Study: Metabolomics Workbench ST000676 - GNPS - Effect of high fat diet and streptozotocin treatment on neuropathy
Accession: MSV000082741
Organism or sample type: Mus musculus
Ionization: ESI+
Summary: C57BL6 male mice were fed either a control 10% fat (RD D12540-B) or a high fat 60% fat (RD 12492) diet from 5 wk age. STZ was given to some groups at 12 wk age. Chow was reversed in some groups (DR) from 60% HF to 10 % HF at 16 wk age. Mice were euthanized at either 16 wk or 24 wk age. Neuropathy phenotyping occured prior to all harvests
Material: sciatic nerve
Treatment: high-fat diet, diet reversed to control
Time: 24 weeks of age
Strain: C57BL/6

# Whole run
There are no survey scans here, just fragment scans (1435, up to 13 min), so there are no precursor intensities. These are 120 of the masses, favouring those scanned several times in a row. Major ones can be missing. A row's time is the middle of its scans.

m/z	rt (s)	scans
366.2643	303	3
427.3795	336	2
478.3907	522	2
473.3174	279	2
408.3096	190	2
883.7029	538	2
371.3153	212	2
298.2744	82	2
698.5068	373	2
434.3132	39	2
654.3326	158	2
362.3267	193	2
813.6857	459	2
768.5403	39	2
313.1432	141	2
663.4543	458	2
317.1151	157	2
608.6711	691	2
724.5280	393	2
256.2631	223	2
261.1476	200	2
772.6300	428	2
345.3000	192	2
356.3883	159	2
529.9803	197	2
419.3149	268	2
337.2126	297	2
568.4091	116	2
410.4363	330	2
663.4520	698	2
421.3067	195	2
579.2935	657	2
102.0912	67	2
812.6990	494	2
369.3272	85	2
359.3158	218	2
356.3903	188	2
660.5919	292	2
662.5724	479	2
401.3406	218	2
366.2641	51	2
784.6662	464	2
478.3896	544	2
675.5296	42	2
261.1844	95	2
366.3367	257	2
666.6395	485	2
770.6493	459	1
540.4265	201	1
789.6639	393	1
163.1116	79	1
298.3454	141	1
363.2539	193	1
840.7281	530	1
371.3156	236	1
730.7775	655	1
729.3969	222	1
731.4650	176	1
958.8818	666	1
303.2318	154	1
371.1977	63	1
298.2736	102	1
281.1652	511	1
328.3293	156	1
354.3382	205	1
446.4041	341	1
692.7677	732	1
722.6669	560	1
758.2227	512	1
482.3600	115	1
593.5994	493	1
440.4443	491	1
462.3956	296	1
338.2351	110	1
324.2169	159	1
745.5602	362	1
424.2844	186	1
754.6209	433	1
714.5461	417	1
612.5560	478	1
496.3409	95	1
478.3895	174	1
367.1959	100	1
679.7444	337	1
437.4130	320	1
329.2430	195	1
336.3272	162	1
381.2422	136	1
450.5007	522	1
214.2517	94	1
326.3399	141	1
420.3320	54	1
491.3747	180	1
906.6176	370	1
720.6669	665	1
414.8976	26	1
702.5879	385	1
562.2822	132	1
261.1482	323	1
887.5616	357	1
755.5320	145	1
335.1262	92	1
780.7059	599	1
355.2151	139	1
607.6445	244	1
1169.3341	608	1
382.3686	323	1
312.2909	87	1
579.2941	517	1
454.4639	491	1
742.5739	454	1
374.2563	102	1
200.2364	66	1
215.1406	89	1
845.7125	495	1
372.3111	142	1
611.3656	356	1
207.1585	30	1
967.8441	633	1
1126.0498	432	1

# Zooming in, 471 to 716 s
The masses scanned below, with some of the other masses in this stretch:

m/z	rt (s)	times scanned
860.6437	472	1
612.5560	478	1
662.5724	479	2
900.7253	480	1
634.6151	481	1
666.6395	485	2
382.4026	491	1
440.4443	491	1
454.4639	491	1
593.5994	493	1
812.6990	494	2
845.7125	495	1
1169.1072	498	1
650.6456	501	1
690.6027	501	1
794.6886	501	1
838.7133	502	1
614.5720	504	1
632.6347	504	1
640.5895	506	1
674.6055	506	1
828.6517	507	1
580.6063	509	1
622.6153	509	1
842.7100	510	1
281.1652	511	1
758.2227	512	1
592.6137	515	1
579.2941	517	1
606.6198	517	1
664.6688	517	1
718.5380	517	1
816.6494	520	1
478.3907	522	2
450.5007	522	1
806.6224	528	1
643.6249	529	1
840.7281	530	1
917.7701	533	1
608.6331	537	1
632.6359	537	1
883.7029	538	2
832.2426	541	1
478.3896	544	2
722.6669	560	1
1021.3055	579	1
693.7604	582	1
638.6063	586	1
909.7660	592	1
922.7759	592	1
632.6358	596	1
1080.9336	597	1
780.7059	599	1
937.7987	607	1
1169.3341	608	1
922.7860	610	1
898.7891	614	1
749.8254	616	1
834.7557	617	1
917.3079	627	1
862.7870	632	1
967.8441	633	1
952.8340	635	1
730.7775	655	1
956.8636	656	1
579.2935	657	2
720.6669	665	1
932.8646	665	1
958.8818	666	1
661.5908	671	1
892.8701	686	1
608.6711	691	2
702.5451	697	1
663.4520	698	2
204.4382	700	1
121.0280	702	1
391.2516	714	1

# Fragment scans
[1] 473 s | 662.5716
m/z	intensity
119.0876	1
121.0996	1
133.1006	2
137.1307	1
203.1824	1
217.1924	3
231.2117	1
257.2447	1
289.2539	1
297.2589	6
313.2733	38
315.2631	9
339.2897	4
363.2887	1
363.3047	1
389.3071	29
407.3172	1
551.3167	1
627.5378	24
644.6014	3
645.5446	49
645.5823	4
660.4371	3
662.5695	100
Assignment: Fragment formulas: 645.5446 C41H73O5+, 313.2733 C19H37O3+. Level 3: DG 16:0_22:4 | C41H72O5 | [M+NH4]+.

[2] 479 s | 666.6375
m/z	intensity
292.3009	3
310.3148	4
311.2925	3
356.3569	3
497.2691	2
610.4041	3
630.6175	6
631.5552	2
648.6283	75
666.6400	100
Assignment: Assigned ions: 648.6283 C42H82NO3+, 630.6175 C42H80NO2+, 292.3009 C20H38N+. C42H84NO4+; most likely C42H83NO4 as [M+H]+. No structure assigned.

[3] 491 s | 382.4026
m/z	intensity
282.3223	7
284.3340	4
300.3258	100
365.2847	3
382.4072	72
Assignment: Candidate ion formulas, none certain: C25H52NO+ 0.23.

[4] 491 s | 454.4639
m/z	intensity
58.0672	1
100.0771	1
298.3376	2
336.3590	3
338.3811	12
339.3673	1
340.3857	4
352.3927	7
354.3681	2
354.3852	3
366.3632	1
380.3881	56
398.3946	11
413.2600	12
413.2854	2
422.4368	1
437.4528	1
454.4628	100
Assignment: Candidate ion formulas, none certain: C29H60NO2+ 0.22.

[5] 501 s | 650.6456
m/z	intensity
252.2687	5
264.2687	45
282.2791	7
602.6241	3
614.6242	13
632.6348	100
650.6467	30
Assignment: Assigned ions: 632.6348 C42H82NO2+, 614.6242 C42H80NO+, 282.2791 C18H36NO+, 264.2687 C18H34N+. The fragments point to ceramide: Cer 18:1;O2/24:0, C42H83NO3, [M+H]+.

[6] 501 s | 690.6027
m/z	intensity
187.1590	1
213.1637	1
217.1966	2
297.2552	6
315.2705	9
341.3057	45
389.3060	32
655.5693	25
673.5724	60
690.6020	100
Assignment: Assigned ions: 673.5724 C43H77O5+, 655.5693 C43H75O4+, 389.3060 C25H41O3+, 341.3057 C21H41O3+. Level 3: DG 18:0_22:4 | C43H76O5 | [M+NH4]+.

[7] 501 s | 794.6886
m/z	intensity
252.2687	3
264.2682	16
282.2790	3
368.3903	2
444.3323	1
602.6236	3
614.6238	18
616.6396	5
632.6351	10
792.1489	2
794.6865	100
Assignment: C48H92NO7+; most likely C48H93NO8 as [M+H-H2O]+. No structure assigned. Class: Sphingolipids.

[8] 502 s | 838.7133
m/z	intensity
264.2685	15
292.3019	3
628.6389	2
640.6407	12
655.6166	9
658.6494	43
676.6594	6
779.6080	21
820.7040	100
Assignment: Peaks explained: 820.7040 C50H94NO7+, 658.6494 C44H84NO2+. C50H96NO8+; most likely C50H95NO8 as [M+H]+. No structure assigned. Class: Sphingolipids.

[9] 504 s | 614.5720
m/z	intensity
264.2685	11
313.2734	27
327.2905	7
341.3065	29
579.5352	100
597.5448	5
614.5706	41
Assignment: Fragments: 579.5352 C37H71O4+, 341.3065 C21H41O3+, 313.2734 C19H37O3+, 264.2685 C18H34N+. Level 3: DG 16:0_18:0 | C37H72O5 | [M+NH4]+.

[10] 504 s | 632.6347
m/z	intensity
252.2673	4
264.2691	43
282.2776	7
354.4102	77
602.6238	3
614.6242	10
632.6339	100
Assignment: Elutes with scan 5, and together they fit one molecule, C42H83NO3, as [M+H]+ there and [M+H-H2O]+ here. That would make the ion C42H82NO2+.

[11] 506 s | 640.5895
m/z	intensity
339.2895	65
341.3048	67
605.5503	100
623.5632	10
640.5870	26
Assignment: Peaks explained: 623.5632 C39H75O5+, 605.5503 C39H73O4+, 341.3048 C21H41O3+, 339.2895 C21H39O3+. Level 3: DG 18:0_18:1 | C39H74O5 | [M+NH4]+. Double-bond positions are not determined.

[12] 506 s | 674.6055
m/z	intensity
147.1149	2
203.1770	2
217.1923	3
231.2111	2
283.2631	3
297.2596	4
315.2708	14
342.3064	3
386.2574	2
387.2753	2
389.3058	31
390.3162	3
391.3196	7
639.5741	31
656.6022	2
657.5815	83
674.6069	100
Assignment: Assigned product ions: 657.5815 C43H77O4+, 639.5741 C43H75O3+, 389.3058 C25H41O3+. Ion formula probably C43H80NO4+.

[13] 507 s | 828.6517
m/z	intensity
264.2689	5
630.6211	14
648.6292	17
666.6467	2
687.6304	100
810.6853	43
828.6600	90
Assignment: Fragment formulas: 687.6304 C45H83O4+, 648.6292 C42H82NO3+, 264.2689 C18H34N+. PE 42:2, C47H90NO8P, [M+H]+; phosphatidylethanolamine by its class-specific fragments.

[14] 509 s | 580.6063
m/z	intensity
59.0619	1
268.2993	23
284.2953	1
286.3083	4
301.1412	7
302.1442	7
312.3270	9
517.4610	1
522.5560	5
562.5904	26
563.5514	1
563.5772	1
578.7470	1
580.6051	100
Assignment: Fragment formulas: 562.5904 C38H76NO+, 268.2993 C18H38N+. C38H78NO2+; most likely C38H77NO2 as [M+H]+. No structure assigned.
Chance of each structure for C38H77NO2 [M+H]+:
- N-[(2S,3R)-3-hydroxyoctadecan-2-yl]icosanamide, CCCCCCCCCCCCCCCCCCCC(=O)NC(C)C(O)CCCCCCCCCCCCCCC, p=29%
- N-(1-hydroxyoctadecan-2-yl)icosanamide, CCCCCCCCCCCCCCCCCCCC(=O)NC(CO)CCCCCCCCCCCCCCCC, p=10%
- other, p=61%

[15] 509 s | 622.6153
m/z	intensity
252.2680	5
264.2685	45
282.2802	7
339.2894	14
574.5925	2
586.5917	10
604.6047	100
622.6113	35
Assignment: Peaks explained: 604.6047 C40H78NO2+, 586.5917 C40H76NO+, 339.2894 C21H39O3+, 264.2685 C18H34N+. Fragments are those of a ceramide. Mass fits Cer 18:1;O2/22:0, C40H79NO3, as [M+H]+. Double-bond positions are not determined.

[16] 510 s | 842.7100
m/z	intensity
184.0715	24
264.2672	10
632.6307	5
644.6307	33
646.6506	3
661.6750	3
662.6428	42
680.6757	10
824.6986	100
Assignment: Assigned ions: 824.6986 C49H94NO8+, 662.6428 C43H84NO3+, 644.6307 C43H82NO2+. C49H96NO9+; most likely C49H95NO9 as [M+H]+. No structure assigned. Class: Sphingolipids.

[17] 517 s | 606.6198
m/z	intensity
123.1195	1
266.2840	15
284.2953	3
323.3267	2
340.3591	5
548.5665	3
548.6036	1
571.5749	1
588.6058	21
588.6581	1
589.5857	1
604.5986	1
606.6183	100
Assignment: Assigned ions: 588.6058 C40H78NO+, 340.3591 C22H46NO+, 284.2953 C18H38NO+, 266.2840 C18H36N+. Ion formula C40H80NO2+; adduct and structure open. Class: Sphingolipids.

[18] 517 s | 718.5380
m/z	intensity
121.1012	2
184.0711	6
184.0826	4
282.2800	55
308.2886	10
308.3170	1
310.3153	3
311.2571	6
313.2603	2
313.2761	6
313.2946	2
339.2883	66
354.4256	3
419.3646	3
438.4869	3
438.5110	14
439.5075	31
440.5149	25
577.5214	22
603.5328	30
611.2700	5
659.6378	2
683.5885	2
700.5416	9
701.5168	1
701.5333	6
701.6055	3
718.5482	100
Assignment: Assigned product ions: 339.2883 C21H39O3+, 282.2800 C18H36NO+. Ion formula C39H77NO8P+; adduct and structure open. Class: Glycerophospholipids.

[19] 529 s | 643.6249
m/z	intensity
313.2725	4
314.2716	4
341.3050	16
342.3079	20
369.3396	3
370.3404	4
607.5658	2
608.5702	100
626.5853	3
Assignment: Candidate ion formulas, none certain: C40H83O5+ 0.53. If right, neutral C40H82O5, [M+H]+. Under C40H83O5+: assigned ions: 341.3050 C21H41O3+, 313.2725 C19H37O3+.

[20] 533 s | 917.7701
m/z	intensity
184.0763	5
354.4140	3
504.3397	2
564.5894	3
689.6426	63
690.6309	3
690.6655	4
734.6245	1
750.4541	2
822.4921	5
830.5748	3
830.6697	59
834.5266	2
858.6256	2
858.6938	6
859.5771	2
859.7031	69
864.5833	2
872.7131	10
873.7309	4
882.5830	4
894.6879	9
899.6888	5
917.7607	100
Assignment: Neutral losses: C2H7N to 872.7131. Assigned product ions: 873.7309 C51H102O8P+, 872.7131 C50H99NO8P+, 858.6938 C49H97NO8P+, 184.0763 C12H10NO+. A weak lead: PC 44:1, C52H102NO8P, [M+NH4]+.

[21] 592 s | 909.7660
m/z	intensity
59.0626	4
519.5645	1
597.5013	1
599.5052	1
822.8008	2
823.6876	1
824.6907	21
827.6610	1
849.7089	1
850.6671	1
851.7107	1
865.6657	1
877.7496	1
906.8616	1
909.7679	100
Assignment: Ion formula probably C57H101N2O6+. This ion alone may not settle the call.

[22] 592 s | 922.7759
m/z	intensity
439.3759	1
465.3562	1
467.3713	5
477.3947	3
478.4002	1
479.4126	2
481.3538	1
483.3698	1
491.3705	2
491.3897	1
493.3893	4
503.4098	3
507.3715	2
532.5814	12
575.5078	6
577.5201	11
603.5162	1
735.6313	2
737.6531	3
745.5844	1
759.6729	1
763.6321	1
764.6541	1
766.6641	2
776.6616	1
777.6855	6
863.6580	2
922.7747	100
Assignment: Ion formula probably C59H102NO6+. What was isolated is the M+2 isotope of that ion.

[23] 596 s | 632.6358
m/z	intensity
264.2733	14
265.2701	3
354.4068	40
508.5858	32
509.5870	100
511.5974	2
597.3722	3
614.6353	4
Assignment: Ion formula probably C42H82NO2+.

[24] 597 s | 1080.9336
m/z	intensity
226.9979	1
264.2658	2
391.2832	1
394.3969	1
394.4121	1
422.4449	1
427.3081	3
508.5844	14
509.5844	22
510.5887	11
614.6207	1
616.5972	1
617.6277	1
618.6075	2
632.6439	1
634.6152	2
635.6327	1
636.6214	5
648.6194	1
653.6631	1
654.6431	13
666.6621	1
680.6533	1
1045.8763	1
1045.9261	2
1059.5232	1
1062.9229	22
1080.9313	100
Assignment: Neutral losses: H2O to 1062.9229. Ion formula probably C65H124NO10+. What was isolated is the M+2 isotope of that ion.

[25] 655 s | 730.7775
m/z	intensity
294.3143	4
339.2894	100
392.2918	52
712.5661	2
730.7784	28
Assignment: Candidate ion formulas, none certain: C50H100NO+ 0.33.

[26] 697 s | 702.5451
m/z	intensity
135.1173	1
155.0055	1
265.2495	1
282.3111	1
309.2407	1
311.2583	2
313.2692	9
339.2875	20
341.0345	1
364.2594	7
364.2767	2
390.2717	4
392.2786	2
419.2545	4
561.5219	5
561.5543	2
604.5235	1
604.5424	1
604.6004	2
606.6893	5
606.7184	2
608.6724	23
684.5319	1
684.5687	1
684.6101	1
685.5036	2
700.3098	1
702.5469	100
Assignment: Neutral losses: C2H8NO4P to 561.5219. Fragment formulas: 684.5319 C39H75NO6P+, 561.5219 C37H69O3+, 419.2545 C21H40O6P+, 364.2594 C18H39NO4P+, 339.2875 C21H39O3+, 311.2583 C19H35O3+. Ion formula C39H77NO7P+; adduct and structure open.

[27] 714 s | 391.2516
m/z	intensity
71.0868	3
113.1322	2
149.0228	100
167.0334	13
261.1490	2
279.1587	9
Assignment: Ion formula probably C20H39O5S+. This spectrum alone may not be enough to confirm it.

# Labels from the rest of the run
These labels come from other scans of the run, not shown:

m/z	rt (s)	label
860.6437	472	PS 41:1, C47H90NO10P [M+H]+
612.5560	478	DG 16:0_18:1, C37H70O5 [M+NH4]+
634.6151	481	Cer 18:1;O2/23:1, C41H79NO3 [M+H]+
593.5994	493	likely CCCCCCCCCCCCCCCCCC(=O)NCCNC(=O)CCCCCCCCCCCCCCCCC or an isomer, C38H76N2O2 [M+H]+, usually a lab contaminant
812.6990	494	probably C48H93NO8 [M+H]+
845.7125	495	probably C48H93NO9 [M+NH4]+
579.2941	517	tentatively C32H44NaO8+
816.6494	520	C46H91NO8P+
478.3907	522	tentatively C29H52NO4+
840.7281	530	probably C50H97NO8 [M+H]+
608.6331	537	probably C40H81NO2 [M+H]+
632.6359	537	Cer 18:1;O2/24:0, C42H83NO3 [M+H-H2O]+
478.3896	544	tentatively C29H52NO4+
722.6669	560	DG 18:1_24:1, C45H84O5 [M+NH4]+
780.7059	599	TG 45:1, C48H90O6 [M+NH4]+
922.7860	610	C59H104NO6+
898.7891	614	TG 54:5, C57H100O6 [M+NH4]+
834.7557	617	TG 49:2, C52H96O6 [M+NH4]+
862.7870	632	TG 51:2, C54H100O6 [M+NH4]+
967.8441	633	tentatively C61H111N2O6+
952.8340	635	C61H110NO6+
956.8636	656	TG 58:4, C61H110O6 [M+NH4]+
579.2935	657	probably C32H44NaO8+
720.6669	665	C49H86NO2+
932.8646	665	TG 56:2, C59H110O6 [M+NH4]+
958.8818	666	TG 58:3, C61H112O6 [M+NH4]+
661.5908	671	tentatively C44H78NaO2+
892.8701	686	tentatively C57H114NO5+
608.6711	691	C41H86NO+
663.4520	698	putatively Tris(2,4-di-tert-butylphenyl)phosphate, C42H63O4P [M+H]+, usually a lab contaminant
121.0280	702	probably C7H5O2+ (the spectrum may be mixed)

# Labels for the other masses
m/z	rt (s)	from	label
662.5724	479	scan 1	DG 16:0_22:4, C41H72O5 [M+NH4]+
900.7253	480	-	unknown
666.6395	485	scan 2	probably C42H83NO4 [M+H]+
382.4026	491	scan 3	unknown
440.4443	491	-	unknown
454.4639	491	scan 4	unknown
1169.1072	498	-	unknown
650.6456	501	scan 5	Cer 18:1;O2/24:0, C42H83NO3 [M+H]+
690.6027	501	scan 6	DG 18:0_22:4, C43H76O5 [M+NH4]+
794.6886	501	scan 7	probably C48H93NO8 [M+H-H2O]+
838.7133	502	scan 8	probably C50H95NO8 [M+H]+
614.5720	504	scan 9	DG 16:0_18:0, C37H72O5 [M+NH4]+
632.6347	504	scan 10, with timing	probably [M+H-H2O]+ of the molecule that gives 650.6456 (Cer 18:1;O2/24:0)
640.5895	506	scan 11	DG 18:0_18:1, C39H74O5 [M+NH4]+
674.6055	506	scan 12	tentatively C43H80NO4+
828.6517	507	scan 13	PE 42:2, C47H90NO8P [M+H]+
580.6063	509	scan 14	probably C38H77NO2 [M+H]+
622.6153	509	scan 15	Cer 18:1;O2/22:0, C40H79NO3 [M+H]+
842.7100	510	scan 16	probably C49H95NO9 [M+H]+
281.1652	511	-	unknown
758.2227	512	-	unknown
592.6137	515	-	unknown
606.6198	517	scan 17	C40H80NO2+
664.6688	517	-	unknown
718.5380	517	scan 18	C39H77NO8P+
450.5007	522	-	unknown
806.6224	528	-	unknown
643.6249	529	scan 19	unknown
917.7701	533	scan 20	tentatively PC 44:1, C52H102NO8P [M+NH4]+
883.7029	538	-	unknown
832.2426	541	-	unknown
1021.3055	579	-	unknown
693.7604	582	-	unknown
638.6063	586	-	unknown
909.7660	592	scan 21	tentatively C57H101N2O6+
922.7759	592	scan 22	perhaps an isotope peak of C59H102NO6+
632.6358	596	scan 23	tentatively C42H82NO2+
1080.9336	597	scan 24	perhaps an isotope peak of C65H124NO10+
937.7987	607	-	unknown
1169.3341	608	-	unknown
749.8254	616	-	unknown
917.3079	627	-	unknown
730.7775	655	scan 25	unknown
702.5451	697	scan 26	probably C39H77NO7P+
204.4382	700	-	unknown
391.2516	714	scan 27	tentatively C20H39O5S+

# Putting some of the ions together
- At 501 s, 2 masses probably come from one molecule, Cer 18:1;O2/24:0 (C42H83NO3): 650.6456 [M+H]+ and 632.6347 [M+H-H2O]+.